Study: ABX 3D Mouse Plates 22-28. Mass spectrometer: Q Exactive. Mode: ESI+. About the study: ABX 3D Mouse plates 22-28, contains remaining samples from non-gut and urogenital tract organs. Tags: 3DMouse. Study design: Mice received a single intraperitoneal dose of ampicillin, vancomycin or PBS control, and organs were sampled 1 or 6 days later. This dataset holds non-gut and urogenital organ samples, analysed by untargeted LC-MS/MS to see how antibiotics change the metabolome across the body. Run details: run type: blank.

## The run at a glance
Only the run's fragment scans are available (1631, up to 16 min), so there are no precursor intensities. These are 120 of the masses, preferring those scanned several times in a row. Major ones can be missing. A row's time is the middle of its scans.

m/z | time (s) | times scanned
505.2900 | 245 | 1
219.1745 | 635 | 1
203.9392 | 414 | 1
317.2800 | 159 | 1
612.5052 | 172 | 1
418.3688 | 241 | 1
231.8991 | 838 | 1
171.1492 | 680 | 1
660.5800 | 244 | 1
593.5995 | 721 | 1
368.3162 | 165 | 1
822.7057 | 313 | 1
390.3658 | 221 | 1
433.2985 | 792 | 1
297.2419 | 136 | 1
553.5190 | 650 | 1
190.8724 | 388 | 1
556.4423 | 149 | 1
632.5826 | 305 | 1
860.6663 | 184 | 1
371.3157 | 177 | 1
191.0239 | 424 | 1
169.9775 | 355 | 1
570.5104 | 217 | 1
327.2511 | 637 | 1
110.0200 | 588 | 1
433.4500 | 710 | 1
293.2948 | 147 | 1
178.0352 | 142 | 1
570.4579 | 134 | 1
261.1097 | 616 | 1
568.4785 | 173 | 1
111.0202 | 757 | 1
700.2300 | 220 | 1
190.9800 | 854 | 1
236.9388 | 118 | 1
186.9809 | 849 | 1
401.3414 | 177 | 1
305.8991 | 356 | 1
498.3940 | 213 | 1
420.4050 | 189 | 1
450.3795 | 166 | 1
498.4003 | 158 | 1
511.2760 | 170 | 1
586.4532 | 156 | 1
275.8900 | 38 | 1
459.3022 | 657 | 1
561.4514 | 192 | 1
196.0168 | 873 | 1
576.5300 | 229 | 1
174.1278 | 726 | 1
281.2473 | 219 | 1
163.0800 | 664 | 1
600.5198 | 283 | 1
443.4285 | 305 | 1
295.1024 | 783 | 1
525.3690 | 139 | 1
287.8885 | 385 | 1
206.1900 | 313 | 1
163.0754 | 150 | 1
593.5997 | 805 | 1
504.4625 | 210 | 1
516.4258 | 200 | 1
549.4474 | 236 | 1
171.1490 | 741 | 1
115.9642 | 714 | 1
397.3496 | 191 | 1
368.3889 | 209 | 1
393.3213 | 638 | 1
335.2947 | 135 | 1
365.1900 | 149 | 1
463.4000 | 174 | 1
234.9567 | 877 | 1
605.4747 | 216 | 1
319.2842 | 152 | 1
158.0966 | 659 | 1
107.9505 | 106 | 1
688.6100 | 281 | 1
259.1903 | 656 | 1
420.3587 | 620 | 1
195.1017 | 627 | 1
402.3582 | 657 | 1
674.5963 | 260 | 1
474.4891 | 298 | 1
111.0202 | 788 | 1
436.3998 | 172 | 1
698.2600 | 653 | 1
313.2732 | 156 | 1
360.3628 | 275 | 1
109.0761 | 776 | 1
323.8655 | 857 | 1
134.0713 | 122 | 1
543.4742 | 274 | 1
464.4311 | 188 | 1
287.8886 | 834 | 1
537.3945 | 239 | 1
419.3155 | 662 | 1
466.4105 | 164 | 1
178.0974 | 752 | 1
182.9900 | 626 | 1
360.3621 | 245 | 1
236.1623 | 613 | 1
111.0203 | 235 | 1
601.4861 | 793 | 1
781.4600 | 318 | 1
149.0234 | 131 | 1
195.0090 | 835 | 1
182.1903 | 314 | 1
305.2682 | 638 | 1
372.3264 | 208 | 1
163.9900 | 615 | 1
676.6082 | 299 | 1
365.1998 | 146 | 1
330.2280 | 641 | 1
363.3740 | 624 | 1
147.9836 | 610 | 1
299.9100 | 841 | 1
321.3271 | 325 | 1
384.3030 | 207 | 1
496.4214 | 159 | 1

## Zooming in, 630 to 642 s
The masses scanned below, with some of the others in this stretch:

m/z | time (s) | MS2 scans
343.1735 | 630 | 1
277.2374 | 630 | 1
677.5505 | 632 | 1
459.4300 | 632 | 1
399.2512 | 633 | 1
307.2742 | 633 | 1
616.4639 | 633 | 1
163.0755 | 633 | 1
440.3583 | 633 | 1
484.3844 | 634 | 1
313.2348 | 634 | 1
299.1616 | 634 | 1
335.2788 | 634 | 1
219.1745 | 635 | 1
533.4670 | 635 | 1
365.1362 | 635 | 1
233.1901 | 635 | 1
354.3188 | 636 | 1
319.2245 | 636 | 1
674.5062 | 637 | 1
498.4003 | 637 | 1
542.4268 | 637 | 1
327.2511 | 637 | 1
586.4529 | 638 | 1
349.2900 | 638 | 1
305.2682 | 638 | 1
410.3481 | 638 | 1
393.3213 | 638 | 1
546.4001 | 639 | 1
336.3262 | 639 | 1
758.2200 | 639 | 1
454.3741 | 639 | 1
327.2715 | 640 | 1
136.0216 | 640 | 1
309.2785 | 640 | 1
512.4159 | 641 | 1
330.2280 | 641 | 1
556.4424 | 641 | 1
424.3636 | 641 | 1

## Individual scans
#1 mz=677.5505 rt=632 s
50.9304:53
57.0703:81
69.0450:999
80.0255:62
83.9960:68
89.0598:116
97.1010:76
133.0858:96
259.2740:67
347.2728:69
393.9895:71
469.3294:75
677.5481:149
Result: Low-mass fragments fit 97.1010 C7H13+, 89.0598 C4H9O2+, 69.0450 C3H5N2+, 57.0703 C4H9+. Formula: undetermined. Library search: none.

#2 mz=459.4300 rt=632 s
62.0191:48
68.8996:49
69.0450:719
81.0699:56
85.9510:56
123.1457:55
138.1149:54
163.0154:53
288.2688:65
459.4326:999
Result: Ranked ion formulas (unconfirmed): C30H55N2O+ 0.57. If right, neutral C30H54N2O, [M+H]+. Assuming C30H55N2O+: peaks explained: 288.2688 C20H34N+, 81.0699 C6H9+, 69.0450 C3H5N2+. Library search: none.

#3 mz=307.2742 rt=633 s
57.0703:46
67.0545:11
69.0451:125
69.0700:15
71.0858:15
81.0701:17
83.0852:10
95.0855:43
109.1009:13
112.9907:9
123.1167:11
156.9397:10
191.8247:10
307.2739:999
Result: Tentative composition C19H35N2O+.
Peak formulas, by exact mass:
307.2739 = C19H35N2O+ precursor
123.1167 = C9H15+
109.1009 = C8H13+
95.0855 = C7H11+
83.0852 = C6H11+
81.0701 = C6H9+
71.0858 = C5H11+
69.0700 = C5H9+
69.0451 = C3H5N2+
67.0545 = C5H7+
57.0703 = C4H9+

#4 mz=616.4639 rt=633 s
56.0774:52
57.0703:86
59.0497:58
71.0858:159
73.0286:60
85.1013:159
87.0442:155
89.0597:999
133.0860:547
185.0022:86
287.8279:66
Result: Ion C30H66NO11+, likely [M+NH4]+ of C30H62O11; structure open. Likely class: Organooxygen compounds.
Peak formulas, by exact mass:
133.0860 = C6H13O3+
89.0597 = C4H9O2+
87.0442 = C4H7O2+
85.1013 = C6H13+
73.0286 = C3H5O2+
71.0858 = C5H11+
59.0497 = C3H7O+
57.0703 = C4H9+
Ranked candidates for C30H62O11 [M+NH4]+:
CCCCCCCCCCOCCOCCOCCOCCOCCOCCOCCOCCOCCOCCO: 0.46
not listed: 0.54

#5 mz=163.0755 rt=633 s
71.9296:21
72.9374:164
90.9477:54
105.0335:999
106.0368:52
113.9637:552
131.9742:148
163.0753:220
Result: Composition C10H11O2+; not identified further.
Peak formulas, by exact mass:
163.0753 = C10H11O2+ precursor
105.0335 = C7H5O+ (C3H6O lost)

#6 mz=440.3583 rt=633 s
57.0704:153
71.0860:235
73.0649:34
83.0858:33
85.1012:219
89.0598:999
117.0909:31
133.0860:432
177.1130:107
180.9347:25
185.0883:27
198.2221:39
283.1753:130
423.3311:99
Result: [M+NH4]+ of C22H46O7; a weak lead is CCCCCCCCCCOCCOCCOCCOCCOCCOCCO or something close to it. Likely class: Organooxygen compounds.
Peak formulas, by exact mass:
423.3311 = C22H47O7+ (NH3 lost)
283.1753 = C12H27O7+
177.1130 = C8H17O4+
133.0860 = C6H13O3+
89.0598 = C4H9O2+
85.1012 = C6H13+
71.0860 = C5H11+
57.0704 = C4H9+

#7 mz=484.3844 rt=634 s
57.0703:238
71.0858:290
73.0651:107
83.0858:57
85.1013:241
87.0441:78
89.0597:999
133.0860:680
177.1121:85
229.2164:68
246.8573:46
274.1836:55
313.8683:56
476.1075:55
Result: [M+NH4]+ of C24H50O8; a weak lead is CCCCCCCCCCOCCOCCOCCOCCOCCOCCOCCO or something close to it. Likely class: Organooxygen compounds.
Peak formulas, by exact mass:
229.2164 = C14H29O2+
177.1121 = C8H17O4+
133.0860 = C6H13O3+
89.0597 = C4H9O2+
87.0441 = C4H7O2+
85.1013 = C6H13+
83.0858 = C6H11+
73.0651 = C4H9O+
71.0858 = C5H11+
57.0703 = C4H9+
Ranked candidates for C24H50O8 [M+NH4]+:
CCCCCCCCCCOCCOCCOCCOCCOCCOCCOCCO: 0.38
not listed: 0.62

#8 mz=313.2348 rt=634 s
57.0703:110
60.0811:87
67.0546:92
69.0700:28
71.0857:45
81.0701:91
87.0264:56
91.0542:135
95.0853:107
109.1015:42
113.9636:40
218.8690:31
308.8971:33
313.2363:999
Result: Low-mass fragments fit 109.1015 C8H13+, 95.0853 C7H11+, 91.0542 C7H7+, 81.0701 C6H9+, 71.0857 C5H11+, 69.0700 C5H9+, 67.0546 C5H7+, 60.0811 C3H10N+, 57.0703 C4H9+. Possible markers: 91.0542 (benzyl or tropylium). Formula: undetermined. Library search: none.

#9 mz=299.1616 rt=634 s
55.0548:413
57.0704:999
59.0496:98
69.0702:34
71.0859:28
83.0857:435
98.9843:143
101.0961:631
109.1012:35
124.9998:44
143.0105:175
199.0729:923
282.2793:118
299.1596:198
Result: Neutral formula C12H27O6P ([M+H]+); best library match Bis(2-butoxyethyl) hydrogen phosphate, SMILES CCCCOCCOP(=O)(O)OCCOCCCC. A positional isomer or stereoisomer could give the same spectrum.
Peak formulas, by exact mass:
299.1596 = C12H28O6P+ precursor
199.0729 = C6H16O5P+ (piece *OP(=O)(O)OCCOCCCC)
143.0105 = C2H8O5P+
101.0961 = C6H13O+ (piece *CCOCCCC)
98.9843 = H4O4P+
83.0857 = C6H11+
59.0496 = C3H7O+
57.0704 = C4H9+ (piece *CCCC)
55.0548 = C4H7+

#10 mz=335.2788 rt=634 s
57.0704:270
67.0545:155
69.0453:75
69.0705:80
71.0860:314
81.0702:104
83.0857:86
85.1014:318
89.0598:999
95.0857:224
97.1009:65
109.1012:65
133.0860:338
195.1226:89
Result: [M+H]+ of C18H38O5; a weak lead is 2-[2-[2-(2-decoxyethoxy)ethoxy]ethoxy]ethanol, CCCCCCCCCCOCCOCCOCCOCCO or something close to it. Likely class: Organooxygen compounds.
Peak formulas, by exact mass:
195.1226 = C8H19O5+
109.1012 = C8H13+
97.1009 = C7H13+
95.0857 = C7H11+
85.1014 = C6H13+
83.0857 = C6H11+
81.0702 = C6H9+
71.0860 = C5H11+
69.0705 = C5H9+
67.0545 = C5H7+
57.0704 = C4H9+

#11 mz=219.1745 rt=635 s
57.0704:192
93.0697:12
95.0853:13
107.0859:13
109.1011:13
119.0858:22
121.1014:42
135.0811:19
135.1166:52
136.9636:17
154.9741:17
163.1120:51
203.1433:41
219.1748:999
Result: Ion C15H23O+, likely [M+H]+ of C15H22O; structure open.
Peak formulas, by exact mass:
219.1748 = C15H23O+ precursor
203.1433 = C14H19O+ (CH4 lost)
163.1120 = C11H15O+ (C4H8 lost)
135.1166 = C10H15+ (C5H8O lost)
135.0811 = C9H11O+ (C6H12 lost)
121.1014 = C9H13+ (C6H10O lost)
119.0858 = C9H11+
109.1011 = C8H13+
107.0859 = C8H11+
95.0853 = C7H11+
93.0697 = C7H9+
57.0704 = C4H9+
Ranked candidates for C15H22O [M+H]+:
3,5-Di-tert-butylbenzaldehyde, CC(C)(C)c1cc(C=O)cc(C(C)(C)C)c1: 0.16
not listed: 0.84

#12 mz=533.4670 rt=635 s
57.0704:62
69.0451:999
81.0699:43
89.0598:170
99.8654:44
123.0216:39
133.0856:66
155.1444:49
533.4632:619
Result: Ranked ion formulas (unconfirmed): C33H61N2O3+ 0.85. If right, neutral C33H60N2O3, [M+H]+. Assuming C33H61N2O3+: assigned ions: 81.0699 C6H9+, 69.0451 C3H5N2+, 57.0704 C4H9+. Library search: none.

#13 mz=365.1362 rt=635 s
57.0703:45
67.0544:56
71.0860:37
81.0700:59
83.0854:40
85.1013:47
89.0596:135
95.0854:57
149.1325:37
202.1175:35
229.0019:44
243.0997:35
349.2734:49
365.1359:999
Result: Tentative composition C20H22NaO5+.
Peak formulas, by exact mass:
365.1359 = C20H22NaO5+ precursor
243.0997 = C13H16NaO3+
149.1325 = C11H17+
95.0854 = C7H11+
85.1013 = C6H13+
83.0854 = C6H11+
81.0700 = C6H9+
71.0860 = C5H11+
67.0544 = C5H7+
57.0703 = C4H9+

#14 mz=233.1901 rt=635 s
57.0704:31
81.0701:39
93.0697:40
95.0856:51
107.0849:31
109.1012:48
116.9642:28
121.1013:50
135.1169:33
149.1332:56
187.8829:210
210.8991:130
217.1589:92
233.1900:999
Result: Composition C16H25O+; not identified further.
Peak formulas, by exact mass:
233.1900 = C16H25O+ precursor
217.1589 = C15H21O+ (CH4 lost)
149.1332 = C11H17+ (C5H8O lost)
135.1169 = C10H15+ (C6H10O lost)
121.1013 = C9H13+
109.1012 = C8H13+
107.0849 = C8H11+
95.0856 = C7H11+
93.0697 = C7H9+
81.0701 = C6H9+
57.0704 = C4H9+
Ranked candidates for C16H24O [M+H]+:
1-(2,6,6-trimethylcyclohex-2-en-1-yl)hepta-1,4-dien-3-one, CCC=CC(=O)C=CC1C(C)=CCCC1(C)C: 0.16
1-(2,6,6-Trimethyl-2-cyclohexen-1-yl)-1,6-heptadien-3-one, C=CCCC(=O)C=CC1C(C)=CCCC1(C)C: 0.11
4-methyl-6-(2,6,6-trimethylcyclohexen-1-yl)hexa-2,4-dienal, CC(C=CC=O)=CCC1=C(C)CCCC1(C)C: 0.05
not listed: 0.68

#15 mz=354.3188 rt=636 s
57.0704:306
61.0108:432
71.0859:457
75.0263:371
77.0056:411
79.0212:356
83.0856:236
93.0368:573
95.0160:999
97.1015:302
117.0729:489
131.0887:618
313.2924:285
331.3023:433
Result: Low-mass fragments fit 97.1015 C7H13+, 83.0856 C6H11+, 71.0859 C5H11+, 57.0704 C4H9+. Formula: undetermined. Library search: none.

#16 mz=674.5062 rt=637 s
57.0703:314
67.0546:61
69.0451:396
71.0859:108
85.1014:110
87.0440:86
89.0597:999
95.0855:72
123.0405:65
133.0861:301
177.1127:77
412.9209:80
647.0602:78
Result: [M+NH4]+ of C33H68O12; a weak lead is CCCCCCCCCCCOCCOCCOCCOCCOCCOCCOCCOCCOCCOCCOCCO or something close to it. Likely class: Organooxygen compounds.
Peak formulas, by exact mass:
177.1127 = C8H17O4+
133.0861 = C6H13O3+
95.0855 = C7H11+
89.0597 = C4H9O2+
87.0440 = C4H7O2+
85.1014 = C6H13+
71.0859 = C5H11+
67.0546 = C5H7+
57.0703 = C4H9+

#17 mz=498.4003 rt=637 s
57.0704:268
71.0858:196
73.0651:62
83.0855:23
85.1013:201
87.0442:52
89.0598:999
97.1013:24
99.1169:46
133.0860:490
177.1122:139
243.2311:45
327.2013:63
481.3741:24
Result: [M+NH4]+ of C25H52O8; a weak lead is CCCCCCCCCCCOCCOCCOCCOCCOCCOCCOCCO or something close to it. Likely class: Organooxygen compounds.
Peak formulas, by exact mass:
327.2013 = C14H31O8+
243.2311 = C15H31O2+
177.1122 = C8H17O4+
133.0860 = C6H13O3+
99.1169 = C7H15+
89.0598 = C4H9O2+
87.0442 = C4H7O2+
85.1013 = C6H13+
73.0651 = C4H9O+
71.0858 = C5H11+
57.0704 = C4H9+

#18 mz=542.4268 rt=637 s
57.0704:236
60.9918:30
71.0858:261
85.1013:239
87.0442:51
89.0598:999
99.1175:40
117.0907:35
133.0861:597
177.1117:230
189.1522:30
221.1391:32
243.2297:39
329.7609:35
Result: [M+NH4]+ of C27H56O9; a weak lead is CCCCCCCCCCCOCCOCCOCCOCCOCCOCCOCCOCCO or something close to it. Likely class: Organooxygen compounds.
Peak formulas, by exact mass:
177.1117 = C8H17O4+
133.0861 = C6H13O3+
89.0598 = C4H9O2+
87.0442 = C4H7O2+
85.1013 = C6H13+
71.0858 = C5H11+
57.0704 = C4H9+

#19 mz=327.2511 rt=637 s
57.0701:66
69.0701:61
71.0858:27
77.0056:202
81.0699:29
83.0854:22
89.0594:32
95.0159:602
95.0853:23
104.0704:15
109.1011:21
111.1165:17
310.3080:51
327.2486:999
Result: Low-mass fragments fit 89.0594 C4H9O2+, 69.0701 C5H9+, 57.0701 C4H9+. Formula: undetermined. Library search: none.

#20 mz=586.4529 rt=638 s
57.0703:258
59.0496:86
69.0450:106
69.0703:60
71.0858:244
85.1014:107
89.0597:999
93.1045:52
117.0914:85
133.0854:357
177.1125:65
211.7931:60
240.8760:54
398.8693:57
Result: [M+NH4]+ of C29H60O10; a weak lead is CCCCCCCCCCCOCCOCCOCCOCCOCCOCCOCCOCCOCCO or something close to it. Likely class: Organooxygen compounds.
Peak formulas, by exact mass:
177.1125 = C8H17O4+
133.0854 = C6H13O3+
117.0914 = C6H13O2+
89.0597 = C4H9O2+
85.1014 = C6H13+
71.0858 = C5H11+
69.0703 = C5H9+
59.0496 = C3H7O+
57.0703 = C4H9+

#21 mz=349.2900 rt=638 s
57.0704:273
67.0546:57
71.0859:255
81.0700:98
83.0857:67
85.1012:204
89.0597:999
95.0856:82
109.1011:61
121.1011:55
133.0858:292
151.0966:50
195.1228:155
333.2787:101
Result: Low-mass fragments fit 121.1011 C9H13+, 109.1011 C8H13+, 95.0856 C7H11+, 89.0597 C4H9O2+, 85.1012 C6H13+, 83.0857 C6H11+, 81.0700 C6H9+, 71.0859 C5H11+, 67.0546 C5H7+, 57.0704 C4H9+. Possible markers: 89.0597 (polyethylene glycol unit). Formula: undetermined. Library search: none.

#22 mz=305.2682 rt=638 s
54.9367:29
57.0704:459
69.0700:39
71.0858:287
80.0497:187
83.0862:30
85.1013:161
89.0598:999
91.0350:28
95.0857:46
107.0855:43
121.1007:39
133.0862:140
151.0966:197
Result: [M+H]+ of C17H36O4; a weak lead is 2-[2-(2-undecoxyethoxy)ethoxy]ethanol, CCCCCCCCCCCOCCOCCOCCO or something close to it. Likely class: Organooxygen compounds.
Peak formulas, by exact mass:
151.0966 = C6H15O4+
107.0855 = C8H11+
95.0857 = C7H11+
85.1013 = C6H13+
71.0858 = C5H11+
57.0704 = C4H9+

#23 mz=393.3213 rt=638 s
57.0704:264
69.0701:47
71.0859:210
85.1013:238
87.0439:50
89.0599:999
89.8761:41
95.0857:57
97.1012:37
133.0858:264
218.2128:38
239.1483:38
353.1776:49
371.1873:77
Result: [M+H]+ of C21H44O6; a weak lead is 2-[2-[2-[2-(2-undecoxyethoxy)ethoxy]ethoxy]ethoxy]ethanol, CCCCCCCCCCCOCCOCCOCCOCCOCCO or something close to it. Likely class: Organooxygen compounds.
Peak formulas, by exact mass:
95.0857 = C7H11+
87.0439 = C4H7O2+
85.1013 = C6H13+
71.0859 = C5H11+
69.0701 = C5H9+
57.0704 = C4H9+

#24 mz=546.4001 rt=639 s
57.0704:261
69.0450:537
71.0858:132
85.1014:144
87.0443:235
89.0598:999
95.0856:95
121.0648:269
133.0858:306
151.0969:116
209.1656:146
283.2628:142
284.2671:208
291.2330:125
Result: [M+NH4]+ of C29H52O8; best candidate, uncertain: CCCCCCCCCc1ccc(OCCOCCOCCOCCOCCOCCOCCO)cc1.
Peak formulas, by exact mass:
291.2330 = C19H31O2+
283.2628 = C18H35O2+
151.0969 = C6H15O4+
121.0648 = C8H9O+
95.0856 = C7H11+
87.0443 = C4H7O2+
85.1014 = C6H13+
71.0858 = C5H11+
57.0704 = C4H9+
Ranked candidates for C29H52O8 [M+NH4]+:
CCCCCCCCCc1ccc(OCCOCCOCCOCCOCCOCCOCCO)cc1: 0.65
CC(C)CCCCCCc1ccc(OCCOCCOCCOCCOCCOCCOCCO)cc1: 0.04
CCCCCCCCCc1ccccc1OCCOCCOCCOCCOCCOCCOCCO: 0.04
not listed: 0.27

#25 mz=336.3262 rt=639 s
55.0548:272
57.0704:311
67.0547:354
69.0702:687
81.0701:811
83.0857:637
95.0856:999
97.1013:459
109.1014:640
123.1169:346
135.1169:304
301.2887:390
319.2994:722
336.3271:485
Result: Tentatively the lipid FA 22:2 amide (C22H41NO, [M+H]+).
Peak formulas, by exact mass:
336.3271 = C22H42NO+ precursor
319.2994 = C22H39O+ (NH3 lost)
301.2887 = C22H37+ (H2O + NH3 lost)
135.1169 = C10H15+
123.1169 = C9H15+
109.1014 = C8H13+
97.1013 = C7H13+
95.0856 = C7H11+
83.0857 = C6H11+
81.0701 = C6H9+
69.0702 = C5H9+
67.0547 = C5H7+
57.0704 = C4H9+
55.0548 = C4H7+

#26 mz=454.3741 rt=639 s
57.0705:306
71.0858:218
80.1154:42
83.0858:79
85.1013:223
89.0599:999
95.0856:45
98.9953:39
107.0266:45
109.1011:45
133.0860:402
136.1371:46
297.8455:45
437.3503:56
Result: [M+NH4]+ of C23H48O7; a weak lead is CCCCCCCCCCCOCCOCCOCCOCCOCCOCCO or something close to it. Likely class: Organooxygen compounds.
Peak formulas, by exact mass:
133.0860 = C6H13O3+
109.1011 = C8H13+
95.0856 = C7H11+
89.0599 = C4H9O2+
85.1013 = C6H13+
83.0858 = C6H11+
71.0858 = C5H11+
57.0705 = C4H9+
Ranked candidates for C23H48O7 [M+NH4]+:
CCCCCCCCCCCOCCOCCOCCOCCOCCOCCO: 0.38
not listed: 0.62

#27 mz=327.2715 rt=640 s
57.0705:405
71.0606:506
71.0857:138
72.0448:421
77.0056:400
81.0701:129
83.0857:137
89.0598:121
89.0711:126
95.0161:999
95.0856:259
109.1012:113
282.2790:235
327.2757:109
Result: Low-mass fragments fit 109.1012 C8H13+, 95.0856 C7H11+, 89.0711 C3H9N2O+, 89.0598 C4H9O2+, 83.0857 C6H11+, 81.0701 C6H9+, 72.0448 C3H6NO+, 71.0857 C5H11+, 71.0606 C3H7N2+, 57.0705 C4H9+. Formula: undetermined. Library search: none.

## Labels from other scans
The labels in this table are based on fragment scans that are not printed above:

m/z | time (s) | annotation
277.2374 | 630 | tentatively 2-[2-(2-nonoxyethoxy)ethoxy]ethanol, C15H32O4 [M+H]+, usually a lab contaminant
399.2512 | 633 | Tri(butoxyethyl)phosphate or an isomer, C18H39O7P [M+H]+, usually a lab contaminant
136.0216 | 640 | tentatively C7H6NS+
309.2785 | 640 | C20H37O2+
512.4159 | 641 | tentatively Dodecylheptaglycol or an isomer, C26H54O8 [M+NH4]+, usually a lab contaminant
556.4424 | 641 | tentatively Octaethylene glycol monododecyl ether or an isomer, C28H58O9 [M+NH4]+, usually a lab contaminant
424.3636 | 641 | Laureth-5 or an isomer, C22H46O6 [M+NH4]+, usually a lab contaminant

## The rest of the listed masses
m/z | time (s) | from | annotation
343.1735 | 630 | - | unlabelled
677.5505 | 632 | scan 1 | unlabelled
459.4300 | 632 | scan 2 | unlabelled
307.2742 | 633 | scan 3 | tentatively C19H35N2O+
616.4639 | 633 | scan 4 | probably C30H62O11 [M+NH4]+
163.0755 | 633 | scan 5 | C10H11O2+
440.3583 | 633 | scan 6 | tentatively CCCCCCCCCCOCCOCCOCCOCCOCCOCCO or an isomer, C22H46O7 [M+NH4]+, usually a lab contaminant
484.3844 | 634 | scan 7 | tentatively CCCCCCCCCCOCCOCCOCCOCCOCCOCCOCCO or an isomer, C24H50O8 [M+NH4]+, usually a lab contaminant
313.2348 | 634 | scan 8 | unlabelled
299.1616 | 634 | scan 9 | putatively Bis(2-butoxyethyl) hydrogen phosphate, C12H27O6P [M+H]+, usually a lab contaminant
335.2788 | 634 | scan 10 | tentatively 2-[2-[2-(2-decoxyethoxy)ethoxy]ethoxy]ethanol or an isomer, C18H38O5 [M+H]+, usually a lab contaminant
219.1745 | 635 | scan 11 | probably C15H22O [M+H]+
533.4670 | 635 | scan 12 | unlabelled
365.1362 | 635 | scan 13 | tentatively C20H22NaO5+
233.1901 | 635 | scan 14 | C16H25O+
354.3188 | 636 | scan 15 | unlabelled
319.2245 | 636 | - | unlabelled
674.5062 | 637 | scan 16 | tentatively CCCCCCCCCCCOCCOCCOCCOCCOCCOCCOCCOCCOCCOCCOCCO or an isomer, C33H68O12 [M+NH4]+, usually a lab contaminant
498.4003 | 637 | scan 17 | tentatively CCCCCCCCCCCOCCOCCOCCOCCOCCOCCOCCO or an isomer, C25H52O8 [M+NH4]+, usually a lab contaminant
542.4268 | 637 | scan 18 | tentatively CCCCCCCCCCCOCCOCCOCCOCCOCCOCCOCCOCCO or an isomer, C27H56O9 [M+NH4]+, usually a lab contaminant
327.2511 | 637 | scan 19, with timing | probably [M+Na]+ of the molecule that gives 305.2682 (tentatively 2-[2-(2-undecoxyethoxy)ethoxy]ethanol or an isomer), usually a lab contaminant
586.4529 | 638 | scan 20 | tentatively CCCCCCCCCCCOCCOCCOCCOCCOCCOCCOCCOCCOCCO or an isomer, C29H60O10 [M+NH4]+, usually a lab contaminant
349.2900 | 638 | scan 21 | unlabelled
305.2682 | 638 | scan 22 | tentatively 2-[2-(2-undecoxyethoxy)ethoxy]ethanol or an isomer, C17H36O4 [M+H]+, usually a lab contaminant
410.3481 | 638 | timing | probably [M+NH4]+ of the molecule that gives 393.3213 (C21H44O6), usually a lab contaminant
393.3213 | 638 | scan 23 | tentatively 2-[2-[2-[2-(2-undecoxyethoxy)ethoxy]ethoxy]ethoxy]ethanol or an isomer, C21H44O6 [M+H]+, usually a lab contaminant
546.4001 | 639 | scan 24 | tentatively CCCCCCCCCc1ccc(OCCOCCOCCOCCOCCOCCOCCO)cc1, C29H52O8 [M+NH4]+, usually a lab contaminant
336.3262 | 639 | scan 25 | tentatively FA 22:2 amide, C22H41NO [M+H]+, usually a lab contaminant
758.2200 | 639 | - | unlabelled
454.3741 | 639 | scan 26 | tentatively CCCCCCCCCCCOCCOCCOCCOCCOCCOCCO or an isomer, C23H48O7 [M+NH4]+, usually a lab contaminant
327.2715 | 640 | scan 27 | unlabelled
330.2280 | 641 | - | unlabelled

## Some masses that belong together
- At 638 s, 2 masses probably come from one molecule, tentatively 2-[2-(2-undecoxyethoxy)ethoxy]ethanol or an isomer (C17H36O4), usually a lab contaminant: 305.2682 [M+H]+ and 327.2511 [M+Na]+.
- At 638 s, 2 masses probably come from one molecule, tentatively 2-[2-[2-[2-(2-undecoxyethoxy)ethoxy]ethoxy]ethoxy]ethanol or an isomer (C21H44O6), usually a lab contaminant: 393.3213 [M+H]+ and 410.3481 [M+NH4]+.